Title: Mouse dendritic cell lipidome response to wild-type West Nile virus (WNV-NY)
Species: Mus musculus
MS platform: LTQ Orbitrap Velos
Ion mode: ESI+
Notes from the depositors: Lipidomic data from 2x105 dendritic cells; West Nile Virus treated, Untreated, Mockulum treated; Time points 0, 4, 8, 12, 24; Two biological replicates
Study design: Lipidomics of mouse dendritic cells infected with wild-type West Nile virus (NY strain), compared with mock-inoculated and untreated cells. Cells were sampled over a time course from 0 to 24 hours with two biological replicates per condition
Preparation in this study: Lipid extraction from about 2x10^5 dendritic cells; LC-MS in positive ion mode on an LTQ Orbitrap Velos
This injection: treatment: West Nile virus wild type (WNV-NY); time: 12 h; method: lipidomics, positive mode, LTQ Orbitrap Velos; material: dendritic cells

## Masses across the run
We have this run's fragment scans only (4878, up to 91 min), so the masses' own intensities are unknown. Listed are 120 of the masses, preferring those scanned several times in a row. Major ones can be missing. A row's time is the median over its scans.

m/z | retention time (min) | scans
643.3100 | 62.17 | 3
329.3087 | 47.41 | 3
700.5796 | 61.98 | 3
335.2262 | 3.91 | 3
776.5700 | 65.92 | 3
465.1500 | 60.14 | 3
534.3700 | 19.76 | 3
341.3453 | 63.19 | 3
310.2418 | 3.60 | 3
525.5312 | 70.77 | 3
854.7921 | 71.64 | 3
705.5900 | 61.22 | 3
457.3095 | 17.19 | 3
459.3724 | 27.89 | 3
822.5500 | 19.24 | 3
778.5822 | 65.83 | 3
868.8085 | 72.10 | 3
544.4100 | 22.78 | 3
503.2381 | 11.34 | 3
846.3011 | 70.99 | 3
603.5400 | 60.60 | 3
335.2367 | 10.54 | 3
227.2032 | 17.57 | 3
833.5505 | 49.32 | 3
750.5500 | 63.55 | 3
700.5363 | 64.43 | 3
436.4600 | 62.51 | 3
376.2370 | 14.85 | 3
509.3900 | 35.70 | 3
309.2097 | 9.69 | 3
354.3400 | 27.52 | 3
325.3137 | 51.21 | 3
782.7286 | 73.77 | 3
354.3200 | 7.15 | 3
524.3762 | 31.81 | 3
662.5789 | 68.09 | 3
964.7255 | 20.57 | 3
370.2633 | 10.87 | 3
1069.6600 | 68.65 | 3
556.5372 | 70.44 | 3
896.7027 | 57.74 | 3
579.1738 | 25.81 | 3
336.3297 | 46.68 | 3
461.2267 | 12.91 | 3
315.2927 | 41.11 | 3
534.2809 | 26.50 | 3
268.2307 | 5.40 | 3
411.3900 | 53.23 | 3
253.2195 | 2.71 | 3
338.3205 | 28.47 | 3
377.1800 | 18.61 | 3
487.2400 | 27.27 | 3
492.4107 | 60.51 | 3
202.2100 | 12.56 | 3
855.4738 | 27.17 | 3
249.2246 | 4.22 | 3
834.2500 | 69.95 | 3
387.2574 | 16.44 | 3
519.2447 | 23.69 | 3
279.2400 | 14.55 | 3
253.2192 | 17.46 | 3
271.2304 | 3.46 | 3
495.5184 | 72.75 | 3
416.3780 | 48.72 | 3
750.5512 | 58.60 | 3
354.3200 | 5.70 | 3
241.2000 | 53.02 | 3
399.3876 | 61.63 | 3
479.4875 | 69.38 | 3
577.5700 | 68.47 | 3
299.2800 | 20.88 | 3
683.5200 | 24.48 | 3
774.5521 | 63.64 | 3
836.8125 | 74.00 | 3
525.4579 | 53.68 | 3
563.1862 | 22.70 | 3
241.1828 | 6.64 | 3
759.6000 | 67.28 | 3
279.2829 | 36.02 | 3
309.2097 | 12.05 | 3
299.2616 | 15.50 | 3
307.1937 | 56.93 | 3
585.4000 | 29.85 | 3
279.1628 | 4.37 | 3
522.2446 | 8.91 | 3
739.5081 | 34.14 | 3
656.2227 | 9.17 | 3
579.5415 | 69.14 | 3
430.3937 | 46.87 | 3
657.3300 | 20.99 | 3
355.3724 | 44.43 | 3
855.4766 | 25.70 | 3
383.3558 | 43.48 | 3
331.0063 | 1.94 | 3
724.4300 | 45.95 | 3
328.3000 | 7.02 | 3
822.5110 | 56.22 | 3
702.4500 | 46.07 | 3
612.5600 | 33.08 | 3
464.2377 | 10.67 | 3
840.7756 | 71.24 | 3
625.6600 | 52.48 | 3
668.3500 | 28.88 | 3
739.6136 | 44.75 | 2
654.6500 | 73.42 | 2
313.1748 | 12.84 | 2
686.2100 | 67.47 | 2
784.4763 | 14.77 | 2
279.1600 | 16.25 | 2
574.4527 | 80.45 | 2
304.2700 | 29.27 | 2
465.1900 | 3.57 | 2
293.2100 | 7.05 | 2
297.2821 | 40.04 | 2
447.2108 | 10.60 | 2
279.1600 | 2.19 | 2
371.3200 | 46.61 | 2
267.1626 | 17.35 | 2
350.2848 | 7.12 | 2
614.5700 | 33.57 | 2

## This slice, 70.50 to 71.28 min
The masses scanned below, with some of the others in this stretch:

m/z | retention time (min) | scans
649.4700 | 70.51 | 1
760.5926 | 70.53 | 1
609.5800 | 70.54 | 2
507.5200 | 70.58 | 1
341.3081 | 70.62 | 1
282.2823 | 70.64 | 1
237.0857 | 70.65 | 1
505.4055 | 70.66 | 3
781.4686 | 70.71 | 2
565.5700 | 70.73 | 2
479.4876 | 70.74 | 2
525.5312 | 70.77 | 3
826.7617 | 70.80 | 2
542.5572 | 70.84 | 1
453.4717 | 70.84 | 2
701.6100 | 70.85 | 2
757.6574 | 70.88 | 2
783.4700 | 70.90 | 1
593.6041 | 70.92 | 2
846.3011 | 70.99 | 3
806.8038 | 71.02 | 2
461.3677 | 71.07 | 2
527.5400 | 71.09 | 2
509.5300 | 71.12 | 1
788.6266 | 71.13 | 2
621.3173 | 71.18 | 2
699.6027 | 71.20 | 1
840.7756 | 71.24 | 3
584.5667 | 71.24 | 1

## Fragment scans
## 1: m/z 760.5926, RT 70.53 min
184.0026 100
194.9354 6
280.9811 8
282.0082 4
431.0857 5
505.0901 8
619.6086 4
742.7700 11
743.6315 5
Tentatively the lipid PC 34:1 (C42H83NO8P, [M]+). This scan alone may not settle the call.
Fragment ions: m/z 619.6086 C41H79O3+ loss of CH4NO5P; m/z 194.9354 C3O8P+; m/z 184.0026 C3H7NO6P+

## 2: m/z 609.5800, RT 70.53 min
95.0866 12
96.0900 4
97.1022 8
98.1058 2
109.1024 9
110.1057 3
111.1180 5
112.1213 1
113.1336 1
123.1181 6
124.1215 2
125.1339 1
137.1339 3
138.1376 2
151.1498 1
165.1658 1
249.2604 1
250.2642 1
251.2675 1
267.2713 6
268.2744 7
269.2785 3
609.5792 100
Fragments with one fitting formula: 125.1339 C9H17+, 111.1180 C8H15+, 97.1022 C7H13+.

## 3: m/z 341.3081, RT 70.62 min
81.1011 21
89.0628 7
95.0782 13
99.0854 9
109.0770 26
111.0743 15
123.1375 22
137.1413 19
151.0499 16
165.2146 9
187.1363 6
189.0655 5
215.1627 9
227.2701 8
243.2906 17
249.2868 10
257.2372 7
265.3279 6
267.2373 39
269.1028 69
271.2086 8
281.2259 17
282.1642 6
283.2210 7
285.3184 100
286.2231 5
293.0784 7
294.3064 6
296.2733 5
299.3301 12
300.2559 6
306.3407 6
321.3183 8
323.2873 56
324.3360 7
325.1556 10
Ion formula probably C21H41O3+. This scan alone may not settle the call.

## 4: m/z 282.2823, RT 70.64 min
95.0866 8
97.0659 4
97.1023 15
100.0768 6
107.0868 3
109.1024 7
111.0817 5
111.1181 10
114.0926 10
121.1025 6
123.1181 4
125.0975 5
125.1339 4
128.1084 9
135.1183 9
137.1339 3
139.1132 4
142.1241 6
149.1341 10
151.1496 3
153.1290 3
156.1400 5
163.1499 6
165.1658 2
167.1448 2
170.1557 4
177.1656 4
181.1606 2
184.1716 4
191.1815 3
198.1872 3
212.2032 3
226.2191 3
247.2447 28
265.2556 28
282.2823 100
Tentatively the lipid FA 18:1 amide (C18H35NO, [M+H]+).
Fragment ions: m/z 282.2823 C18H36NO+ precursor; m/z 265.2556 C18H33O+ loss of NH3; m/z 247.2447 C18H31+ loss of H2O + NH3; m/z 226.2191 C14H28NO+ loss of C4H8; m/z 212.2032 C13H26NO+ loss of C5H10; m/z 198.1872 C12H24NO+ loss of C6H12; m/z 184.1716 C11H22NO+ loss of C7H14; m/z 181.1606 C12H21O+ loss of C6H15N; m/z 170.1557 C10H20NO+ loss of C8H16; m/z 167.1448 C11H19O+ loss of C7H17N; m/z 165.1658 C12H21+ loss of C6H15NO; m/z 156.1400 C9H18NO+ loss of C9H18; m/z 153.1290 C10H17O+ loss of C8H19N; m/z 151.1496 C11H19+ loss of C7H17NO; m/z 149.1341 C11H17+; m/z 142.1241 C8H16NO+ loss of C10H20; m/z 139.1132 C9H15O+ loss of C9H21N; m/z 137.1339 C10H17+ loss of C8H19NO; m/z 135.1183 C10H15+; m/z 128.1084 C7H14NO+ loss of C11H22; m/z 125.1339 C9H17+ loss of C9H19NO; m/z 125.0975 C8H13O+ loss of C10H23N; m/z 123.1181 C9H15+ loss of C9H21NO; m/z 121.1025 C9H13+; m/z 114.0926 C6H12NO+ loss of C12H24; m/z 111.1181 C8H15+ loss of C10H21NO; m/z 111.0817 C7H11O+ loss of C11H25N; m/z 109.1024 C8H13+ loss of C10H23NO; m/z 107.0868 C8H11+; m/z 100.0768 C5H10NO+ loss of C13H26; m/z 97.1023 C7H13+ loss of C11H23NO; m/z 97.0659 C6H9O+ loss of C12H27N; m/z 95.0866 C7H11+ loss of C11H25NO

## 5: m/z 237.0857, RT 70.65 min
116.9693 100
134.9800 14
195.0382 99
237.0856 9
Probably not a sample metabolite as such: calcium adduct ion, CaC8H21O3S+.

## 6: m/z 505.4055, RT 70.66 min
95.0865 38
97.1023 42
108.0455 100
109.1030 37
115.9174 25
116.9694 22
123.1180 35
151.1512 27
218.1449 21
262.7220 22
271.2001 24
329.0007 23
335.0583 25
Fragments with one fitting formula: 151.1512 C11H19+, 109.1030 C8H13+, 97.1023 C7H13+.

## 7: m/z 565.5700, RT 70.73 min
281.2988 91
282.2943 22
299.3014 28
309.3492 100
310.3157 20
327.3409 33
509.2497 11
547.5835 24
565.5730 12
Ion formula C36H73N2O2+; adduct and structure open. This scan alone may not settle the call.
Fragment ions: m/z 565.5730 C36H73N2O2+ precursor; m/z 327.3409 C20H43N2O+; m/z 310.3157 C20H40NO+; m/z 281.2988 C18H37N2+

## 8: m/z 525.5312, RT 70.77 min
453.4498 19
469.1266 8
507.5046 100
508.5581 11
Ion formula probably C34H69O3+. This scan alone may not settle the call. Some main peaks are unassigned, so the spectrum may be mixed.

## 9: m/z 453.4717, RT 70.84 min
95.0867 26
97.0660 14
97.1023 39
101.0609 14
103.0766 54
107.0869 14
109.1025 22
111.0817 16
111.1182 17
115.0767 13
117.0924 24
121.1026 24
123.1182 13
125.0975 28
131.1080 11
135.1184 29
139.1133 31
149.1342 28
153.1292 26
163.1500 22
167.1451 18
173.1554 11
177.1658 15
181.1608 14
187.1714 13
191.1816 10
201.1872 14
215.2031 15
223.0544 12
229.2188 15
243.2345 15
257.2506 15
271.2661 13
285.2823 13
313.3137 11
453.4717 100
Tentatively methyl nonacosanoate, CCCCCCCCCCCCCCCCCCCCCCCCCCCCC(=O)OC or a related isomer (C30H60O2, [M+H]+). Likely class: Fatty Acyls.
Fragment ions: m/z 453.4717 C30H61O2+ precursor; m/z 313.3137 C20H41O2+ loss of C10H20; m/z 285.2823 C18H37O2+ loss of C12H24; m/z 271.2661 C17H35O2+ loss of C13H26; m/z 257.2506 C16H33O2+ loss of C14H28; m/z 243.2345 C15H31O2+; m/z 229.2188 C14H29O2+; m/z 215.2031 C13H27O2+; m/z 201.1872 C12H25O2+; m/z 191.1816 C14H23+; m/z 187.1714 C11H23O2+; m/z 181.1608 C12H21O+; m/z 177.1658 C13H21+; m/z 173.1554 C10H21O2+; m/z 167.1451 C11H19O+; m/z 163.1500 C12H19+; m/z 153.1292 C10H17O+; m/z 149.1342 C11H17+; m/z 139.1133 C9H15O+; m/z 135.1184 C10H15+; m/z 131.1080 C7H15O2+; m/z 125.0975 C8H13O+; m/z 123.1182 C9H15+; m/z 121.1026 C9H13+; m/z 117.0924 C6H13O2+; m/z 115.0767 C6H11O2+; m/z 111.1182 C8H15+; m/z 111.0817 C7H11O+; m/z 109.1025 C8H13+; m/z 107.0869 C8H11+; m/z 103.0766 C5H11O2+; m/z 101.0609 C5H9O2+; m/z 97.1023 C7H13+; m/z 97.0660 C6H9O+; m/z 95.0867 C7H11+
Chance of each structure for C30H60O2 [M+H]+: methyl nonacosanoate, CCCCCCCCCCCCCCCCCCCCCCCCCCCCC(=O)OC: 0.37; ethyl octacosanoate, CCCCCCCCCCCCCCCCCCCCCCCCCCCC(=O)OCC: 0.06; Octyl docosanoate, CCCCCCCCCCCCCCCCCCCCCC(=O)OCCCCCCCC: 0.04; something else: 0.53

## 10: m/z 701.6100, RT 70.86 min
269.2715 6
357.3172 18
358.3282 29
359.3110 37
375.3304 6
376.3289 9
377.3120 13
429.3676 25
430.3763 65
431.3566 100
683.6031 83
Ion formula probably C43H82NaO5+. This ion alone may not settle the call.
Fragment ions: m/z 683.6031 C43H80NaO4+ loss of H2O; m/z 431.3566 C26H48NaO3+; m/z 377.3120 C24H41O3+

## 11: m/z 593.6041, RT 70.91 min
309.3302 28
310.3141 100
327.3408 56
Likely CCCCCCCCCCCCCCCCCC(=O)NCCNC(=O)CCCCCCCCCCCCCCCCC or a close isomer (C38H76N2O2, [M+H]+). Likely class: Fatty Acyls.
Fragment ions: m/z 327.3408 C20H43N2O+; m/z 310.3141 C20H40NO+; m/z 309.3302 C20H41N2+

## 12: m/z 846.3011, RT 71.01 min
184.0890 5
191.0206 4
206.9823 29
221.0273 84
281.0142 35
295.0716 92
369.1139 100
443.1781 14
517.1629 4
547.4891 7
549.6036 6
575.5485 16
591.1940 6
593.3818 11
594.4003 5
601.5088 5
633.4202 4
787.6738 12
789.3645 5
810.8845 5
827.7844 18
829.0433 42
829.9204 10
Reads as siloxane background ion. This scan alone may not settle the call.

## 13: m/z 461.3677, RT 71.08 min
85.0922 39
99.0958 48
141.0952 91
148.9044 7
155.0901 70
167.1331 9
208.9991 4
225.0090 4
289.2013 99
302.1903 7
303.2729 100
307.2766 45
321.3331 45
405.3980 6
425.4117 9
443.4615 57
Ion formula probably C29H49O4+. This scan alone may not settle the call. Some main peaks are unassigned, so the spectrum may be mixed.

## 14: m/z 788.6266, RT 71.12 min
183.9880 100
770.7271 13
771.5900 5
Ion formula probably C44H87NO8P+.

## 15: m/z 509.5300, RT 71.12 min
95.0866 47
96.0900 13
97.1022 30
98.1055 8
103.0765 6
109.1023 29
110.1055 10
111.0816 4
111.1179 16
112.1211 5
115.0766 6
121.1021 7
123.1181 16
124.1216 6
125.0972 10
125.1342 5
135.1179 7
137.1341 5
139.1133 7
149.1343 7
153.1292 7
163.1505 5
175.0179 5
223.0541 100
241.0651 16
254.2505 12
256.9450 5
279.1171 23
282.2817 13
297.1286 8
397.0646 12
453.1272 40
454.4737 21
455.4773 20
Fragments with one fitting formula: 125.1342 C9H17+, 111.1179 C8H15+, 97.1022 C7H13+.

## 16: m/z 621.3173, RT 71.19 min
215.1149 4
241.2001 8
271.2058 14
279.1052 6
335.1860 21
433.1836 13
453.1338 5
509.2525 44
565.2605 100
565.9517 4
Ion C33H51O7P2+, likely [M+H]+ of C33H50O7P2; structure open. Likely class: Benzene and substituted derivatives. This scan alone may not settle the call.
Fragment ions: m/z 565.2605 C29H43O7P2+ loss of C4H8; m/z 271.2058 C19H27O+; m/z 241.2001 C18H25+
Chance of each structure for C33H50O7P2 [M+H]+: CC(C)(C)c1ccc(OP2OCC3(CO2)COP(=O)(Oc2ccc(C(C)(C)C)cc2C(C)(C)C)OC3)c(C(C)(C)C)c1: 0.29; CC(C)(C)c1ccc(OP2(=O)OCC3(CO2)COP(=O)(c2ccc(C(C)(C)C)cc2C(C)(C)C)OC3)c(C(C)(C)C)c1 (in silico): 0.03; something else: 0.68

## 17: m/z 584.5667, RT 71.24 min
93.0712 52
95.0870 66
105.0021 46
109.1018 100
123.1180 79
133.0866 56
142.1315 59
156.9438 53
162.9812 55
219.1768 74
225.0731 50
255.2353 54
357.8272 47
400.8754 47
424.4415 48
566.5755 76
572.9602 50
Ion formula probably C36H74NO4+. This scan alone may not settle the call.

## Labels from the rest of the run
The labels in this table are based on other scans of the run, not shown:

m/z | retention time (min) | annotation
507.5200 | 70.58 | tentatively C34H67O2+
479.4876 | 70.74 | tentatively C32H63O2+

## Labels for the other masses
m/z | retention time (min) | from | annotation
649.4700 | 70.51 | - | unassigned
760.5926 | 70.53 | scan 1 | tentatively PC 34:1, C42H83NO8P [M]+
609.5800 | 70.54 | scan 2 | unassigned
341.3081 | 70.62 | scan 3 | tentatively C21H41O3+
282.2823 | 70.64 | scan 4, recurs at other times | tentatively FA 18:1 amide, C18H35NO [M+H]+, usually a lab contaminant (perhaps background, or a peak's tail)
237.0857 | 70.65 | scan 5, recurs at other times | probably a calcium adduct ion (perhaps background, or a peak's tail)
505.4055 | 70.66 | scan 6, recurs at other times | unassigned (perhaps background, or a peak's tail)
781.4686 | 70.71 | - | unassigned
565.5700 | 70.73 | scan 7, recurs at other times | probably C36H73N2O2+ (perhaps background, or a peak's tail)
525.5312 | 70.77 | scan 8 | tentatively C34H69O3+ (the spectrum may be mixed)
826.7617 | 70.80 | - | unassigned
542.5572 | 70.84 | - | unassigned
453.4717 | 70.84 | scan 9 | tentatively methyl nonacosanoate or an isomer, C30H60O2 [M+H]+
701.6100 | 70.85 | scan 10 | tentatively C43H82NaO5+
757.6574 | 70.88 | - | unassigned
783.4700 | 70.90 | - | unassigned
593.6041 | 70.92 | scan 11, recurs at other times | likely CCCCCCCCCCCCCCCCCC(=O)NCCNC(=O)CCCCCCCCCCCCCCCCC or an isomer, C38H76N2O2 [M+H]+, usually a lab contaminant (perhaps background, or a peak's tail)
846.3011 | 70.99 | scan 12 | probably a siloxane background ion
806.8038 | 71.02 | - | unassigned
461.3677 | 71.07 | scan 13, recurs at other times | tentatively C29H49O4+ (the spectrum may be mixed) (perhaps background, or a peak's tail)
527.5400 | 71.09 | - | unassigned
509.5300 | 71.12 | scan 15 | unassigned
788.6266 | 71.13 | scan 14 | tentatively C44H87NO8P+
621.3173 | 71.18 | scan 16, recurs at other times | probably C33H50O7P2 [M+H]+ (perhaps background, or a peak's tail)
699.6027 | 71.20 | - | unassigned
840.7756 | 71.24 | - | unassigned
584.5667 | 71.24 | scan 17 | tentatively C36H74NO4+